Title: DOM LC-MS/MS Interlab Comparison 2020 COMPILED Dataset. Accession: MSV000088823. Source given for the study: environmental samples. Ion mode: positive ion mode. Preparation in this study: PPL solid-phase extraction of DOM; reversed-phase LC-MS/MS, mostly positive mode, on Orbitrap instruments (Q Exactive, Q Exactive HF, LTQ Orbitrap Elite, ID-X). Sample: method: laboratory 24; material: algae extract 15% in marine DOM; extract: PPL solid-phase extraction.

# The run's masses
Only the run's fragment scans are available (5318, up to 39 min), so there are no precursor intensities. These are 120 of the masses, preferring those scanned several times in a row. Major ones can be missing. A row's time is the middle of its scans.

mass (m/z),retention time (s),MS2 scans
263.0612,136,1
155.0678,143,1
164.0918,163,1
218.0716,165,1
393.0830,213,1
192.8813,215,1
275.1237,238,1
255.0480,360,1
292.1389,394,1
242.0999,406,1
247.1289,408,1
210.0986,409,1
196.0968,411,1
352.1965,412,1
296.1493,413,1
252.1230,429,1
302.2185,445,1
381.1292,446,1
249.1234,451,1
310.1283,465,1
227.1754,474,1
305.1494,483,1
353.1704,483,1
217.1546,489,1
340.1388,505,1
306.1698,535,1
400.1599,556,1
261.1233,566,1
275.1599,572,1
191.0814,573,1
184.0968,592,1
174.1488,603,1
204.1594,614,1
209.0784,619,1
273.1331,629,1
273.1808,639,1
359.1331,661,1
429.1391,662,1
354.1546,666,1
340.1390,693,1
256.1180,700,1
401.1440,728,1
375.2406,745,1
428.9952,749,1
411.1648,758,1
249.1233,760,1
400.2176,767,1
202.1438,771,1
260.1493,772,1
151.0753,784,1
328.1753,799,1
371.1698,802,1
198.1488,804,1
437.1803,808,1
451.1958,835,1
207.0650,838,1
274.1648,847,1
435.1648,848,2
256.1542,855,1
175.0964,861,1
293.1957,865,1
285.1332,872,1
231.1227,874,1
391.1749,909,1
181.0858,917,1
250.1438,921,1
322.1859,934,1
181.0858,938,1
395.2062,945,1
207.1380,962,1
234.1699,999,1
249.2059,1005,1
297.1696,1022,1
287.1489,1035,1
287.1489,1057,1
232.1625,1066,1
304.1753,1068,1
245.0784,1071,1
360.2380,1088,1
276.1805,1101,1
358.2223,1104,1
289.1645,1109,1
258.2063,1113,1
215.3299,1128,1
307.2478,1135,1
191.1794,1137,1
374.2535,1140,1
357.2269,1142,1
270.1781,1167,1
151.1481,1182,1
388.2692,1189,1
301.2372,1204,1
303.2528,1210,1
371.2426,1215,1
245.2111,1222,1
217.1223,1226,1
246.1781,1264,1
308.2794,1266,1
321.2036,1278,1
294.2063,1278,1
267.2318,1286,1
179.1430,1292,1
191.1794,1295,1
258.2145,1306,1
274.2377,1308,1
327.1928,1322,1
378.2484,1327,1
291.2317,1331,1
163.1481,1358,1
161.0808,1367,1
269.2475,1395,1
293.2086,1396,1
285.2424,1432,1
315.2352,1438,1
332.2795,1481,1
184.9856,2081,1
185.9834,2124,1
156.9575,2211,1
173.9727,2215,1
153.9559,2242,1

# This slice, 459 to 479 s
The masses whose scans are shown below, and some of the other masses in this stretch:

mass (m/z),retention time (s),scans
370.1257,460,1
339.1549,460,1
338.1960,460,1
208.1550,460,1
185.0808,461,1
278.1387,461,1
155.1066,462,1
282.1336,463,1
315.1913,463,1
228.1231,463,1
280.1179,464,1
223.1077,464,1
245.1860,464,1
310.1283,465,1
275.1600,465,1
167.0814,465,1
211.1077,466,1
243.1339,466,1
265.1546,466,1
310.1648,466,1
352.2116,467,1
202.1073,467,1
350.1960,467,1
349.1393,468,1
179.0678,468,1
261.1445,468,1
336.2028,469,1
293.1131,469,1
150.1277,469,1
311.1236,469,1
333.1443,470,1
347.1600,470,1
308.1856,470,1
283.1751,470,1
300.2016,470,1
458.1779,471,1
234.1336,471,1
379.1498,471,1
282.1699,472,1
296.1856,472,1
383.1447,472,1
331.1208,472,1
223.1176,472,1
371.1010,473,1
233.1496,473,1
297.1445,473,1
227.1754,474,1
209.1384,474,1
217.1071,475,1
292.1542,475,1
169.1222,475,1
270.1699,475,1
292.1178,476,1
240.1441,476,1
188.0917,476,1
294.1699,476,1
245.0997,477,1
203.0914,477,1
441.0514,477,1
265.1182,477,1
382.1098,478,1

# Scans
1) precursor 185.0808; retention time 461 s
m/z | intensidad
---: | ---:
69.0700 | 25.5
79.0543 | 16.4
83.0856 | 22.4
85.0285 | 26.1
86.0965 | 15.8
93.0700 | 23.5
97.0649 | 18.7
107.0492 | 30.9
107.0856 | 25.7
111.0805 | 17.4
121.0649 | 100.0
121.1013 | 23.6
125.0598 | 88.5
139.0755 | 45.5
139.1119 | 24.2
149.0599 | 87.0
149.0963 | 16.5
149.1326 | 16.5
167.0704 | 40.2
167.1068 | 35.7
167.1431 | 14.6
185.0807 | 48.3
Mass differences fit 2 H2O to 149.0599, CH2O2 to 139.0755, C2H4O2 to 125.0598, CH2O2 + H2O to 121.0649. Low-mass fragments fit 167.0704 C9H11O3+, 139.0755 C8H11O2+, 125.0598 C7H9O2+, 121.0649 C8H9O+, 111.0805 C7H11O+, 107.0856 C8H11+, 107.0492 C7H7O+, 97.0649 C6H9O+, 93.0700 C7H9+, 85.0285 C4H5O2+, 83.0856 C6H11+, 79.0543 C6H7+, 69.0700 C5H9+. Formula: undetermined. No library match.

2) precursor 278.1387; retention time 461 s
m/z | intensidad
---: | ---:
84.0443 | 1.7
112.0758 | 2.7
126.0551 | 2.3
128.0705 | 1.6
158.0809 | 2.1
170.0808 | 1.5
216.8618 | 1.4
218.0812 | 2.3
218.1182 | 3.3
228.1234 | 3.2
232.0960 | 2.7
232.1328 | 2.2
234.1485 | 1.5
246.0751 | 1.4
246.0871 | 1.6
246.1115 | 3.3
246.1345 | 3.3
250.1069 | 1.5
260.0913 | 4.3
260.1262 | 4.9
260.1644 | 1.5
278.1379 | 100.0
Ion C15H20NO4+, likely [M+H]+ of C15H19NO4; structure open. Confidence 0.76.
Annotated peaks:
278.1379 precursor
250.1069 C13H16NO4+ (loss of C2H4)
234.1485 C14H20NO2+ (loss of CO2)
232.1328 C14H18NO2+ (loss of CH2O2)
232.0960 C13H14NO3+ (loss of C2H6O)
228.1234 C11H18NO4+ (loss of C4H2)
218.1182 C13H16NO2+ (loss of C2H4O2)
218.0812 C12H12NO3+ (loss of C3H8O)
170.0808 C8H12NO3+
158.0809 C7H12NO3+
128.0705 C6H10NO2+
126.0551 C6H8NO2+
112.0758 C6H10NO+
84.0443 C4H6NO+

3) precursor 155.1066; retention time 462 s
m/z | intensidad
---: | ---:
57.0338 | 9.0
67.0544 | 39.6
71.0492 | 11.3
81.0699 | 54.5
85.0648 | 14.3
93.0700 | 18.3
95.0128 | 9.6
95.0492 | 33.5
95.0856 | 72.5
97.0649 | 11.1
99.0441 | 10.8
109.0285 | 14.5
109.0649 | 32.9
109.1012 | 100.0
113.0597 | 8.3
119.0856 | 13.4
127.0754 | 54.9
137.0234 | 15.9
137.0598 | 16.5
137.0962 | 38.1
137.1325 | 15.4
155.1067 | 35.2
Ion C9H15O2+, likely [M+H]+ of C9H14O2; structure open. Confidence 0.81.
Annotated peaks:
155.1067 precursor
137.0962 C9H13O+ (loss of H2O)
127.0754 C7H11O2+ (loss of C2H4)
119.0856 C9H11+ (loss of 2 H2O)
113.0597 C6H9O2+ (loss of C3H6)
109.1012 C8H13+ (loss of CH2O2)
109.0649 C7H9O+ (loss of C2H6O)
99.0441 C5H7O2+ (loss of C4H8)
97.0649 C6H9O+ (loss of C3H6O)
95.0856 C7H11+ (loss of C2H4O2)
95.0492 C6H7O+ (loss of C3H8O)
93.0700 C7H9+ (loss of C2H6O2)
85.0648 C5H9O+ (loss of C4H6O)
81.0699 C6H9+ (loss of C3H6O2)
71.0492 C4H7O+ (loss of C5H8O)
67.0544 C5H7+ (loss of C4H8O2)
57.0338 C3H5O+ (loss of C6H10O)
Structure candidates for C9H14O2 [M+H]+, most likely first:
5-pent-1-enyloxolan-2-one, CCCC=CC1CCC(=O)O1 0.18
something else 0.82

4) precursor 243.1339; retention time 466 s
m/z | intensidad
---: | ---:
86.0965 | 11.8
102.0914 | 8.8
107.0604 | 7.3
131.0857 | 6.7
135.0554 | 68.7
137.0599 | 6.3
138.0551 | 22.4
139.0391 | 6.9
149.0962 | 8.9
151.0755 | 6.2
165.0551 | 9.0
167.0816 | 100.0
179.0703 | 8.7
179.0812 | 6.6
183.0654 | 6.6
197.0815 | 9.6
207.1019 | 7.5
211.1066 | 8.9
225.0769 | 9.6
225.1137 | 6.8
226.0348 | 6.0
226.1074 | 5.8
Candidate ion formulas, none certain: C11H19N2O4+, score 0.73. If right, neutral C11H18N2O4, [M+H]+. Under C11H19N2O4+: assigned ions: 226.1074 C11H16NO4+, 197.0815 C10H13O4+, 183.0654 C9H11O4+, 179.0812 C9H11N2O2+, 179.0703 C10H11O3+, 167.0816 C8H11N2O2+, 165.0551 C9H9O3+, 151.0755 C9H11O2+, 149.0962 C10H13O+, 139.0391 C7H7O3+, 138.0551 C7H8NO2+, 131.0857 C10H11+, 107.0604 C6H7N2+, 102.0914 C5H12NO+, 86.0965 C5H12N+. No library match.

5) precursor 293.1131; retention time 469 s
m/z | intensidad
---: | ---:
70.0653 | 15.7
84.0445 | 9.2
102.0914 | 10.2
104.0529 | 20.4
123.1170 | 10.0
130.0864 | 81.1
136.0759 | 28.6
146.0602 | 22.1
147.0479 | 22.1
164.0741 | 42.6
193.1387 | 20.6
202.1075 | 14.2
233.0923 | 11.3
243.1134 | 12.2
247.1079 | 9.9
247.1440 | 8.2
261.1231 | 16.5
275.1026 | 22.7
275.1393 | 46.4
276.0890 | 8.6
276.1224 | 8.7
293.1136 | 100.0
Ion formula C14H17N2O5+; adduct and structure open.

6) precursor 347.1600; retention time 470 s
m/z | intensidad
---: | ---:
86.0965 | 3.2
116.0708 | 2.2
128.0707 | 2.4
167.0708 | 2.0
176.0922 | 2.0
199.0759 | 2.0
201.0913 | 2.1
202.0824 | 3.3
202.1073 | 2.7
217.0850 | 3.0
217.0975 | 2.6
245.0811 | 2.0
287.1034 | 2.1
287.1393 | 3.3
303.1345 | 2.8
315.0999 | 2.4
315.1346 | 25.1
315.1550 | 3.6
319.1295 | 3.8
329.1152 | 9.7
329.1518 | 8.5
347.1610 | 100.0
Ion C18H23N2O5+, likely [M+H]+ of C18H22N2O5; structure open. Confidence 0.80.
Annotated peaks:
347.1610 precursor
319.1295 C16H19N2O5+ (loss of C2H4)
315.1346 C17H19N2O4+ (loss of CH4O)
303.1345 C16H19N2O4+ (loss of C2H4O)
287.1393 C16H19N2O3+ (loss of C2H4O2)
287.1034 C15H15N2O4+ (loss of C3H8O)
245.0811 C14H13O4+
217.0975 C12H13N2O2+
202.1073 C9H16NO4+
201.0913 C13H13O2+
199.0759 C13H11O2+
176.0922 C7H14NO4+
167.0708 C9H11O3+
128.0707 C6H10NO2+
116.0708 C5H10NO2+
86.0965 C5H12N+

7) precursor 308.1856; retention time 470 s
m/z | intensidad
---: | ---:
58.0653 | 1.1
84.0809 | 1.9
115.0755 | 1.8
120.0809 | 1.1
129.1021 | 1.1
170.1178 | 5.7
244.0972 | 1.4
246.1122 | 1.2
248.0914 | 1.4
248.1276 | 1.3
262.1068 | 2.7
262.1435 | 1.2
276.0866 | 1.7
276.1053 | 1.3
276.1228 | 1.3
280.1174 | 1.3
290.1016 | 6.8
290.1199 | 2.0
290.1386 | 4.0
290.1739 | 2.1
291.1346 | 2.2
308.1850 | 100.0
Ion formula probably C17H26NO4+. This scan alone may not settle the call.

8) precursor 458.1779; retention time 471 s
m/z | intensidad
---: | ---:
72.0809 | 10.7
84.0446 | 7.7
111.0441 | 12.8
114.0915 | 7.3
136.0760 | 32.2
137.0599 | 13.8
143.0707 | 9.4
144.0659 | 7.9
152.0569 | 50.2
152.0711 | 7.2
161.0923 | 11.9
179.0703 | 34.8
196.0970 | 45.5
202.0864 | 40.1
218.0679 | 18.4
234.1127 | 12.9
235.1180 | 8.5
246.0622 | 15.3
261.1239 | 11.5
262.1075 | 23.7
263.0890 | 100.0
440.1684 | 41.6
Ion C20H24N7O6+, likely [M+H]+ of C20H23N7O6; structure open. Confidence 0.88. Class: Carboxylic acids and derivatives.
Annotated peaks:
440.1684 C20H22N7O5+ (loss of H2O)
263.0890 C10H11N6O3+
262.1075 C14H16NO4+
261.1239 C14H17N2O3+
246.0622 C10H8N5O3+
235.1180 C10H19O6+
234.1127 C13H16NO3+
218.0679 C9H8N5O2+
202.0864 C12H12NO2+
196.0970 C10H14NO3+
179.0703 C10H11O3+
161.0923 C6H13N2O3+
152.0711 C8H10NO2+
152.0569 C5H6N5O+
144.0659 C6H10NO3+
143.0707 C7H11O3+
137.0599 C8H9O2+
136.0760 C8H10NO+
114.0915 C6H12NO+
111.0441 C6H7O2+
84.0446 C4H6NO+
72.0809 C4H10N+

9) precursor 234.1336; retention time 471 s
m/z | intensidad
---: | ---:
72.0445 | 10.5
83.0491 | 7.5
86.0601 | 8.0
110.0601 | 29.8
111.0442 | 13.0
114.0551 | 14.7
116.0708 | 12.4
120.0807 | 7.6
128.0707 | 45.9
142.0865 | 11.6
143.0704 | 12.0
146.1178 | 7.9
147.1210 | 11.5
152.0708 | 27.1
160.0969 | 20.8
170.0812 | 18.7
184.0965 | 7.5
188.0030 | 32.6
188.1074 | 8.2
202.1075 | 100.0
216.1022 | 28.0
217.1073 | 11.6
Ion C10H20NO5+, likely [M+H]+ of C10H19NO5; structure open. Confidence 0.93. Class: Organooxygen compounds.
Annotated peaks:
202.1075 C9H16NO4+ (loss of CH4O)
184.0965 C9H14NO3+
170.0812 C8H12NO3+
160.0969 C7H14NO3+ (loss of C3H6O2)
152.0708 C8H10NO2+
146.1178 C7H16NO2+ (loss of C3H4O3)
143.0704 C7H11O3+ (loss of C3H9NO2)
142.0865 C7H12NO2+ (loss of C3H8O3)
128.0707 C6H10NO2+
120.0807 C8H10N+
116.0708 C5H10NO2+
114.0551 C5H8NO2+
111.0442 C6H7O2+
110.0601 C6H8NO+
86.0601 C4H8NO+
83.0491 C5H7O+
72.0445 C3H6NO+

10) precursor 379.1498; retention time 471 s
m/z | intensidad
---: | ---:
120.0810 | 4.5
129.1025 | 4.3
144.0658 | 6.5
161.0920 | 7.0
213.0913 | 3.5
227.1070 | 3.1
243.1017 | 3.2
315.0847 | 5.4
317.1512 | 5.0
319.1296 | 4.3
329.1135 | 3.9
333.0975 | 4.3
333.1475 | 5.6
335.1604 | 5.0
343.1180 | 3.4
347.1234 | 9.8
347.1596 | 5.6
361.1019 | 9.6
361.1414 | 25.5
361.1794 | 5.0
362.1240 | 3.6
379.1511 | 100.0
Ion formula probably C18H23N2O7+. Confidence 0.82.
Annotated peaks:
379.1511 precursor
362.1240 C18H20NO7+ (loss of NH3)
347.1234 C17H19N2O6+ (loss of CH4O)
335.1604 C17H23N2O5+ (loss of CO2)
333.0975 C17H17O7+ (loss of CH6N2)
329.1135 C17H17N2O5+
319.1296 C16H19N2O5+ (loss of C2H4O2)
243.1017 C15H15O3+
227.1070 C15H15O2+
213.0913 C14H13O2+
161.0920 C6H13N2O3+
144.0658 C6H10NO3+
129.1025 C6H13N2O+
120.0810 C8H10N+

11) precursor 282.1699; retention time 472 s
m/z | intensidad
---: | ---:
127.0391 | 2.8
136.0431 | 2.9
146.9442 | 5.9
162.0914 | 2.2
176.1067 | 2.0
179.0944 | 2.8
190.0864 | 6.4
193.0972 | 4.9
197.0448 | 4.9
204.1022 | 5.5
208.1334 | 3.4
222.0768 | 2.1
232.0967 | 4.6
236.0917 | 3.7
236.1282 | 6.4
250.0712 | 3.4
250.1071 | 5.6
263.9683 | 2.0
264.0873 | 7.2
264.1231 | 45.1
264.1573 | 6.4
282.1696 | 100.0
Ion formula probably C15H24NO4+. This scan alone may not settle the call.

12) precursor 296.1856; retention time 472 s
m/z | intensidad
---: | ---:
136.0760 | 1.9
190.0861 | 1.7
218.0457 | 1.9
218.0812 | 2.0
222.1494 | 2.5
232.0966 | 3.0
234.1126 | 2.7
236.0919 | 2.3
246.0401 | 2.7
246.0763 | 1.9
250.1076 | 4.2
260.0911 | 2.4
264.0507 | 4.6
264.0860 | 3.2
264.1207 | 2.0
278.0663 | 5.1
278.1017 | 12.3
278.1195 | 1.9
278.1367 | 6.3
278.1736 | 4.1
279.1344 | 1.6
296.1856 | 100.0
Ion formula probably C16H26NO4+. This ion alone may not settle the call.

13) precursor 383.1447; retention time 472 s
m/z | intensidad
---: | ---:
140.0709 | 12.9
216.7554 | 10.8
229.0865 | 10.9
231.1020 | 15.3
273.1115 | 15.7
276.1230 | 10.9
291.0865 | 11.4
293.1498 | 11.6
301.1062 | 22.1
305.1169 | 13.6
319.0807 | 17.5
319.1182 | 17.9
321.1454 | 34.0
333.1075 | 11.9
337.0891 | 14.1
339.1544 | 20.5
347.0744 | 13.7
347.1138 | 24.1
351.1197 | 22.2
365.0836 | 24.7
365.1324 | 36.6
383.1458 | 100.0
Likely metal adduct ion. Confidence 0.67.

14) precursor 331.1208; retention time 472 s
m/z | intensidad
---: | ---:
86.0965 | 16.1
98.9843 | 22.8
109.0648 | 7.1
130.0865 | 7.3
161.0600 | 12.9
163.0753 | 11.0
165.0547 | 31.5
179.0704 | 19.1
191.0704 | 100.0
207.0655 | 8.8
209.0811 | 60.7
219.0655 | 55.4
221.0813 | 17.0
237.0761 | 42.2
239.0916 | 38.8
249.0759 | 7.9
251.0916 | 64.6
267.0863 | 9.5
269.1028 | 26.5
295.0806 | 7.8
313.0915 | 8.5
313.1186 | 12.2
Reads as calcium adduct ion (CaC17H23O4+). Confidence 0.51.

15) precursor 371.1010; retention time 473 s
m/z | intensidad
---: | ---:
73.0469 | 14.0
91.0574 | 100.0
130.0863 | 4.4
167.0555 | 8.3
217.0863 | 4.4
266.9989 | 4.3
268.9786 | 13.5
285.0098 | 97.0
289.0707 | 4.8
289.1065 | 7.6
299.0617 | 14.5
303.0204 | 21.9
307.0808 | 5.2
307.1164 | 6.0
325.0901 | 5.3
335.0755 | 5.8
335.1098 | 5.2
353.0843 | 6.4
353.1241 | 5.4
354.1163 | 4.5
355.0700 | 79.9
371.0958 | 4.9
Likely siloxane background ion. Confidence 0.55.

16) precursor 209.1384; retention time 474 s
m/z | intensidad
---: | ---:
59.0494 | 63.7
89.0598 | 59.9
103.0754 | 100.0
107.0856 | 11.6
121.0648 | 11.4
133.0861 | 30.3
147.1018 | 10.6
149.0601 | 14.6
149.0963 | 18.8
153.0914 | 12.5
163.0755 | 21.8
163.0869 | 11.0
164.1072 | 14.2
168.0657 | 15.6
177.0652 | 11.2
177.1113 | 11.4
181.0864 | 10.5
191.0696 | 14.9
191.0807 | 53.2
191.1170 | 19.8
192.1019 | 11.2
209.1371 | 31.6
Tentatively COCCOCCOCCOCCO or a related isomer (C9H20O5, [M+H]+). Confidence 0.52.
Annotated peaks:
209.1371 precursor
177.1113 C8H17O4+ (loss of CH4O)
147.1018 C7H15O3+ (loss of C2H6O2)
133.0861 C6H13O3+ (loss of C3H8O2)
121.0648 C8H9O+
107.0856 C8H11+
103.0754 C5H11O2+
89.0598 C4H9O2+
59.0494 C3H7O+
Structure candidates for C9H20O5 [M+H]+, most likely first:
COCCOCCOCCOCCO 0.20
something else 0.80

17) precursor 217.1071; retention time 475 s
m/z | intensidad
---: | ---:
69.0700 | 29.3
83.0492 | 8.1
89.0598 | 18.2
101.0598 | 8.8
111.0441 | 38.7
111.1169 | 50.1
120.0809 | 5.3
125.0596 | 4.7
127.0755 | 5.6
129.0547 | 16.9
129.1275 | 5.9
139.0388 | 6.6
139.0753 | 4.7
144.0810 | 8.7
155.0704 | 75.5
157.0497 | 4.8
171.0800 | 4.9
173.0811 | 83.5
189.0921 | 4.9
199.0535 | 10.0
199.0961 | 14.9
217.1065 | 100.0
Ion C10H17O5+, likely [M+H]+ of C10H16O5; structure open. Confidence 0.78.
Annotated peaks:
217.1065 precursor
199.0961 C10H15O4+ (loss of H2O)
173.0811 C8H13O4+ (loss of C2H4O)
157.0497 C7H9O4+ (loss of C3H8O)
155.0704 C8H11O3+ (loss of C2H6O2)
139.0753 C8H11O2+ (loss of C2H6O3)
139.0388 C7H7O3+
129.1275 C8H17O+ (loss of C2O4)
129.0547 C6H9O3+ (loss of C4H8O2)
127.0755 C7H11O2+ (loss of C3H6O3)
125.0596 C7H9O2+ (loss of C3H8O3)
111.1169 C8H15+
111.0441 C6H7O2+
101.0598 C5H9O2+
89.0598 C4H9O2+
83.0492 C5H7O+
69.0700 C5H9+
Structure candidates, most likely first:
Lactone G (AA-DEG), O=C1CCCCC(=O)OCCOCCO1 as [M+H]+ 0.31
bis(2-hydroxyethyl) hexanedioate, O=C(CCCCC(=O)OCCO)OCCO as [M+H-H2O]+ 0.08
something else 0.61

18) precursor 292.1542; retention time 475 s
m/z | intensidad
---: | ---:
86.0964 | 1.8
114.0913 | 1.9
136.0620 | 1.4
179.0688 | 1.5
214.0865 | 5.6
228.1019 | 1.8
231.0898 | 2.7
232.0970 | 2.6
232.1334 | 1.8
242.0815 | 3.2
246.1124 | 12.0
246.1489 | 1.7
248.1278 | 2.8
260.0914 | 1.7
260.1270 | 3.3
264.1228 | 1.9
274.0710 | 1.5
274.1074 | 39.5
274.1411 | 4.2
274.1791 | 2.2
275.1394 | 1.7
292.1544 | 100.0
Ion formula probably C16H22NO4+. This scan alone may not settle the call.

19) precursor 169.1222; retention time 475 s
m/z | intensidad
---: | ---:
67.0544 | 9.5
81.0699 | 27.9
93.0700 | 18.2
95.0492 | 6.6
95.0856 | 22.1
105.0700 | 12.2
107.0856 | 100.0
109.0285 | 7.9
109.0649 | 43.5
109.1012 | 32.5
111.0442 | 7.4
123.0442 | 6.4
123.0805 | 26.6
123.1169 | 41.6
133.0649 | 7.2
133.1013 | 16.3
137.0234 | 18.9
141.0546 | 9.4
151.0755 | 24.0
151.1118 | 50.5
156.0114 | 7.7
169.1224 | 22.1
Ion C10H17O2+, likely [M+H]+ of C10H16O2; structure open. Confidence 0.91.
Annotated peaks:
169.1224 precursor
151.1118 C10H15O+ (loss of H2O)
133.1013 C10H13+ (loss of 2 H2O)
123.1169 C9H15+ (loss of CH2O2)
123.0805 C8H11O+ (loss of C2H6O)
111.0442 C6H7O2+ (loss of C4H10)
109.1012 C8H13+ (loss of C2H4O2)
109.0649 C7H9O+ (loss of C3H8O)
107.0856 C8H11+ (loss of C2H6O2)
105.0700 C8H9+
95.0856 C7H11+ (loss of C3H6O2)
95.0492 C6H7O+ (loss of C4H10O)
93.0700 C7H9+ (loss of C3H8O2)
81.0699 C6H9+ (loss of C4H8O2)
67.0544 C5H7+
Structure candidates for C10H16O2 [M+H]+, most likely first:
diosphenol, CC1=C(O)C(=O)C(C(C)C)CC1 0.05
Geranic acid, CC(C)=CCCC(C)=CC(=O)O 0.05
Massoia lactone, CCCCCC1CC=CC(=O)O1 0.04
something else 0.86

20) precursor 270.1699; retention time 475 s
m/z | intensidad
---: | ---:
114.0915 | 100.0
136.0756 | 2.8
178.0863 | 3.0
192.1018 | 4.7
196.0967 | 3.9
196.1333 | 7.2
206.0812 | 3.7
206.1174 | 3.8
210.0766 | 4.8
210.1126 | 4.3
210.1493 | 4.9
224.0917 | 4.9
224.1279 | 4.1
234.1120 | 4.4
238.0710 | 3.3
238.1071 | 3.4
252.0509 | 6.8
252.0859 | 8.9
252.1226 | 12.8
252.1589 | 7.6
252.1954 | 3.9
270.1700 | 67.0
Ion formula probably C14H24NO4+. Confidence 0.64.
Annotated peaks:
270.1700 precursor
252.1589 C14H22NO3+ (loss of H2O)
224.1279 C12H18NO3+ (loss of C2H6O)
210.1493 C12H20NO2+ (loss of C2H4O2)
210.1126 C11H16NO3+ (loss of C3H8O)
196.1333 C11H18NO2+ (loss of C3H6O2)
192.1018 C11H14NO2+
114.0915 C6H12NO+

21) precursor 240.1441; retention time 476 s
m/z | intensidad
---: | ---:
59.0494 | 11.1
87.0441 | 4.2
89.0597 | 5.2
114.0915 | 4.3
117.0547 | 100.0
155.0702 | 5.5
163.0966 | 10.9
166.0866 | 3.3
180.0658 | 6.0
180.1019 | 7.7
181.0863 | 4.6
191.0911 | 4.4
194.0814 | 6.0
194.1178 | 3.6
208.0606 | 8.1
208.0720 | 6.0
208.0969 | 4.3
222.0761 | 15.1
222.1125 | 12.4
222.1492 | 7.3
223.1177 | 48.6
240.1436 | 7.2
Tentatively methyl 2-[2-[2-(2-hydroxyethoxy)ethoxy]ethoxy]acetate, COC(=O)COCCOCCOCCO or a related isomer (C9H18O6, [M+NH4]+). Confidence 0.51. Class: Carboxylic acids and derivatives.
Annotated peaks:
240.1436 precursor
223.1177 C9H19O6+ (loss of NH3)
191.0911 C8H15O5+
163.0966 C7H15O4+ (loss of C2H7NO2)
155.0702 C8H11O3+
117.0547 C5H9O3+
89.0597 C4H9O2+
87.0441 C4H7O2+
59.0494 C3H7O+
Structure candidates for C9H18O6 [M+NH4]+, most likely first:
methyl 2-[2-[2-(2-hydroxyethoxy)ethoxy]ethoxy]acetate, COC(=O)COCCOCCOCCO 0.44
2-[2-(2-hydroxyethoxy)ethoxy]ethyl 2-methoxyacetate, COCC(=O)OCCOCCOCCO 0.04
something else 0.52

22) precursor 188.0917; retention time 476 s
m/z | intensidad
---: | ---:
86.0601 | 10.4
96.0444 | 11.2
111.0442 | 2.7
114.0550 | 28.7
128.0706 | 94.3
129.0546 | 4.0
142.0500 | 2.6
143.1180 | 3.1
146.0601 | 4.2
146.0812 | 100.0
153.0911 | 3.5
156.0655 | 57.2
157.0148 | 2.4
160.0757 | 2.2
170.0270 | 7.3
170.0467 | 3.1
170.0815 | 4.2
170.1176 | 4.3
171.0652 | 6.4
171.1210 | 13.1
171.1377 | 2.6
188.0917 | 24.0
Ion C8H14NO4+, likely [M+H]+ of C8H13NO4; structure open. Confidence 0.88.
Annotated peaks:
188.0917 precursor
171.0652 C8H11O4+ (loss of NH3)
170.0815 C8H12NO3+ (loss of H2O)
156.0655 C7H10NO3+ (loss of CH4O)
146.0812 C6H12NO3+ (loss of C2H2O)
129.0546 C6H9O3+ (loss of C2H5NO)
128.0706 C6H10NO2+ (loss of C2H4O2)
114.0550 C5H8NO2+ (loss of C3H6O2)
96.0444 C5H6NO+ (loss of C3H8O3)
86.0601 C4H8NO+

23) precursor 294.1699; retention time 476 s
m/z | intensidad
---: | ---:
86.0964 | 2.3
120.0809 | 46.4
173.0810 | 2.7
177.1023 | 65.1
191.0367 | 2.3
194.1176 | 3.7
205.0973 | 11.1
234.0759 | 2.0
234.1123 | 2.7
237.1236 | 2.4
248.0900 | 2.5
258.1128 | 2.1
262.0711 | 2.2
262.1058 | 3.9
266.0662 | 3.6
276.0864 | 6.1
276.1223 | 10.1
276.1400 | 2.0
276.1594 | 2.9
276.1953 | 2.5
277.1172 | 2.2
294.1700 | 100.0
Ion formula probably C16H24NO4+. The call may need more than this one scan.

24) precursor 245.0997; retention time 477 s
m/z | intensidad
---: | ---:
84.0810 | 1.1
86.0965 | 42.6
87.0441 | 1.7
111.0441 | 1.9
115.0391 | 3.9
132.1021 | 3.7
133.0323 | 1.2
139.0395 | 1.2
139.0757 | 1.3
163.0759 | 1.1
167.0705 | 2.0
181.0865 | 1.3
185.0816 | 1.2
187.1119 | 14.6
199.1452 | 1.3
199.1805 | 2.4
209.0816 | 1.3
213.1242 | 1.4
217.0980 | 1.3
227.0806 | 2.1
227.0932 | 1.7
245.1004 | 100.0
Low-mass fragments fit 86.0965 C5H12N+. Often a marker: 86.0965 (leucine or isoleucine immonium); isomers are possible. Formula: undetermined. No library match.

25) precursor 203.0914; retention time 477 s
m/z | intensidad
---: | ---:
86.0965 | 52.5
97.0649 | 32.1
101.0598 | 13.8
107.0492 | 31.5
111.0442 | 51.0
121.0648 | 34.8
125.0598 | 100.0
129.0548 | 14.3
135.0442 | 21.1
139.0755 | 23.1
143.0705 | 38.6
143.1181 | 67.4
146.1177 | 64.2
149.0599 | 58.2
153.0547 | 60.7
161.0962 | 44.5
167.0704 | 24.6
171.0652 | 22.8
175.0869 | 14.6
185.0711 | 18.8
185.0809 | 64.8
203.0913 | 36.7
Mass differences fit H2O to 185.0809, 2 H2O to 167.0704, 3 H2O to 149.0599, C2H4O2 to 143.0705. Low-mass fragments fit 171.0652 C8H11O4+, 143.0705 C7H11O3+, 139.0755 C8H11O2+, 129.0548 C6H9O3+, 125.0598 C7H9O2+, 111.0442 C6H7O2+, 101.0598 C5H9O2+, 97.0649 C6H9O+. Formula: undetermined. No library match.

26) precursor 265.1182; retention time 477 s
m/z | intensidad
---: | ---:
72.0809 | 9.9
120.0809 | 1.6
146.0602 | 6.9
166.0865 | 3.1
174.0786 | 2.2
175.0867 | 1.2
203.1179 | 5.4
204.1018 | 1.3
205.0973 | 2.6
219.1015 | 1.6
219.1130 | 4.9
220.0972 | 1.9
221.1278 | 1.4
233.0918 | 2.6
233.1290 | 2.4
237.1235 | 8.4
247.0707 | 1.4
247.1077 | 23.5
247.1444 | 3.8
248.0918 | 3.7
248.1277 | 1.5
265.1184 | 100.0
Ion formula C13H17N2O4+; adduct and structure open. Confidence 1.00.
Annotated peaks:
265.1184 precursor
248.0918 C13H14NO4+ (loss of NH3)
247.1077 C13H15N2O3+ (loss of H2O)
237.1235 C12H17N2O3+ (loss of CO)
233.0918 C12H13N2O3+ (loss of CH4O)
221.1278 C12H17N2O2+ (loss of CO2)
220.0972 C12H14NO3+ (loss of CH3NO)
219.1130 C12H15N2O2+ (loss of CH2O2)
205.0973 C11H13N2O2+ (loss of C2H4O2)
204.1018 C12H14NO2+ (loss of CH3NO2)
203.1179 C12H15N2O+ (loss of CH2O3)
175.0867 C10H11N2O+ (loss of C3H6O3)
166.0865 C9H12NO2+ (loss of C4H5NO2)
146.0602 C9H8NO+
120.0809 C8H10N+
72.0809 C4H10N+

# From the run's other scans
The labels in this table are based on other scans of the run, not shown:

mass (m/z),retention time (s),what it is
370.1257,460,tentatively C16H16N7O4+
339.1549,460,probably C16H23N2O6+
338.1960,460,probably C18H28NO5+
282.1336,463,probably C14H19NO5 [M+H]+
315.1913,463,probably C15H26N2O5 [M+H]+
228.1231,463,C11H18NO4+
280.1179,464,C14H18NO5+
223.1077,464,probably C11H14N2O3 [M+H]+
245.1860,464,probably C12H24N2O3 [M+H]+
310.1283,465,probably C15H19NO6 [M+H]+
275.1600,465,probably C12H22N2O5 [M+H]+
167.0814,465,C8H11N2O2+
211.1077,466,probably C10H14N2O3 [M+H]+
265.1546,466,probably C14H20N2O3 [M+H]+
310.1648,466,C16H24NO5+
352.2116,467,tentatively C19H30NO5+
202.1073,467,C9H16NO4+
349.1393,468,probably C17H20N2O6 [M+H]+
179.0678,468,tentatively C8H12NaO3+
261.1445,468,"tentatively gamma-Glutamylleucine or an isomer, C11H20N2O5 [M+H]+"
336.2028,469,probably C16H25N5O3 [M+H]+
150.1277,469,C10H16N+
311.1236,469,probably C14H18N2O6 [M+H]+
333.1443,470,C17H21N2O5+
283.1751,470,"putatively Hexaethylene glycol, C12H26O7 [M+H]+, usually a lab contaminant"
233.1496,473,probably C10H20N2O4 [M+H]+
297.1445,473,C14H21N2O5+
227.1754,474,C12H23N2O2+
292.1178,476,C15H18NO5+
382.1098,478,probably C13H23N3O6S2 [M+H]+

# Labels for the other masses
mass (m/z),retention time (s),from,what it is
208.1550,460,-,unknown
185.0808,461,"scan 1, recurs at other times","unknown (perhaps background, or a peak's tail)"
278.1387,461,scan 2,probably C15H19NO4 [M+H]+
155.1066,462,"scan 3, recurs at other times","probably C9H14O2 [M+H]+ (perhaps background, or a peak's tail)"
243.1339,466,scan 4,unknown
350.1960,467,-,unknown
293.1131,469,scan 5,probably C14H17N2O5+
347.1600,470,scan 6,probably C18H22N2O5 [M+H]+
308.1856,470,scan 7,tentatively C17H26NO4+
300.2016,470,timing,"probably [M+NH4]+ of the molecule that gives 283.1751 (putatively Hexaethylene glycol), usually a lab contaminant"
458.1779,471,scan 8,probably C20H23N7O6 [M+H]+
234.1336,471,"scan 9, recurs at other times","probably C10H19NO5 [M+H]+ (perhaps background, or a peak's tail)"
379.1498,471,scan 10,tentatively C18H23N2O7+
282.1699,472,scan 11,tentatively C15H24NO4+
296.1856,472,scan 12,tentatively C16H26NO4+
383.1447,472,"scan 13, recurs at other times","probably a metal adduct ion (perhaps background, or a peak's tail)"
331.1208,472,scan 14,probably a calcium adduct ion
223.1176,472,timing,"probably [M+H]+ of the molecule that gives 240.1441 (C9H18O6), usually a lab contaminant"
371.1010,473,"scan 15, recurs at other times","probably a siloxane background ion (perhaps background, or a peak's tail)"
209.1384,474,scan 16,"tentatively COCCOCCOCCOCCO or an isomer, C9H20O5 [M+H]+, usually a lab contaminant"
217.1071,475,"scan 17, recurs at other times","probably C10H16O5 [M+H]+ (perhaps background, or a peak's tail)"
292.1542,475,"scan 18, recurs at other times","tentatively C16H22NO4+ (perhaps background, or a peak's tail)"
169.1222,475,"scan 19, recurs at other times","probably C10H16O2 [M+H]+ (perhaps background, or a peak's tail)"
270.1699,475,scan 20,tentatively C14H24NO4+
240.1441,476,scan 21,"tentatively methyl 2-[2-[2-(2-hydroxyethoxy)ethoxy]ethoxy]acetate or an isomer, C9H18O6 [M+NH4]+, usually a lab contaminant"
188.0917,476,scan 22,probably C8H13NO4 [M+H]+
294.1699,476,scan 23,tentatively C16H24NO4+
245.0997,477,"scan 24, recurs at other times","unknown (perhaps background, or a peak's tail)"
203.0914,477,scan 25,unknown
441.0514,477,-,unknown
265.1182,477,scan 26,C13H17N2O4+

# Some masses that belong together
- At 470 s, 2 masses probably come from one molecule, putatively Hexaethylene glycol (C12H26O7), usually a lab contaminant: 283.1751 [M+H]+ and 300.2016 [M+NH4]+.
- At 476 s, 2 masses probably come from one molecule, tentatively methyl 2-[2-[2-(2-hydroxyethoxy)ethoxy]ethoxy]acetate or an isomer (C9H18O6), usually a lab contaminant: 240.1441 [M+NH4]+ and 223.1176 [M+H]+.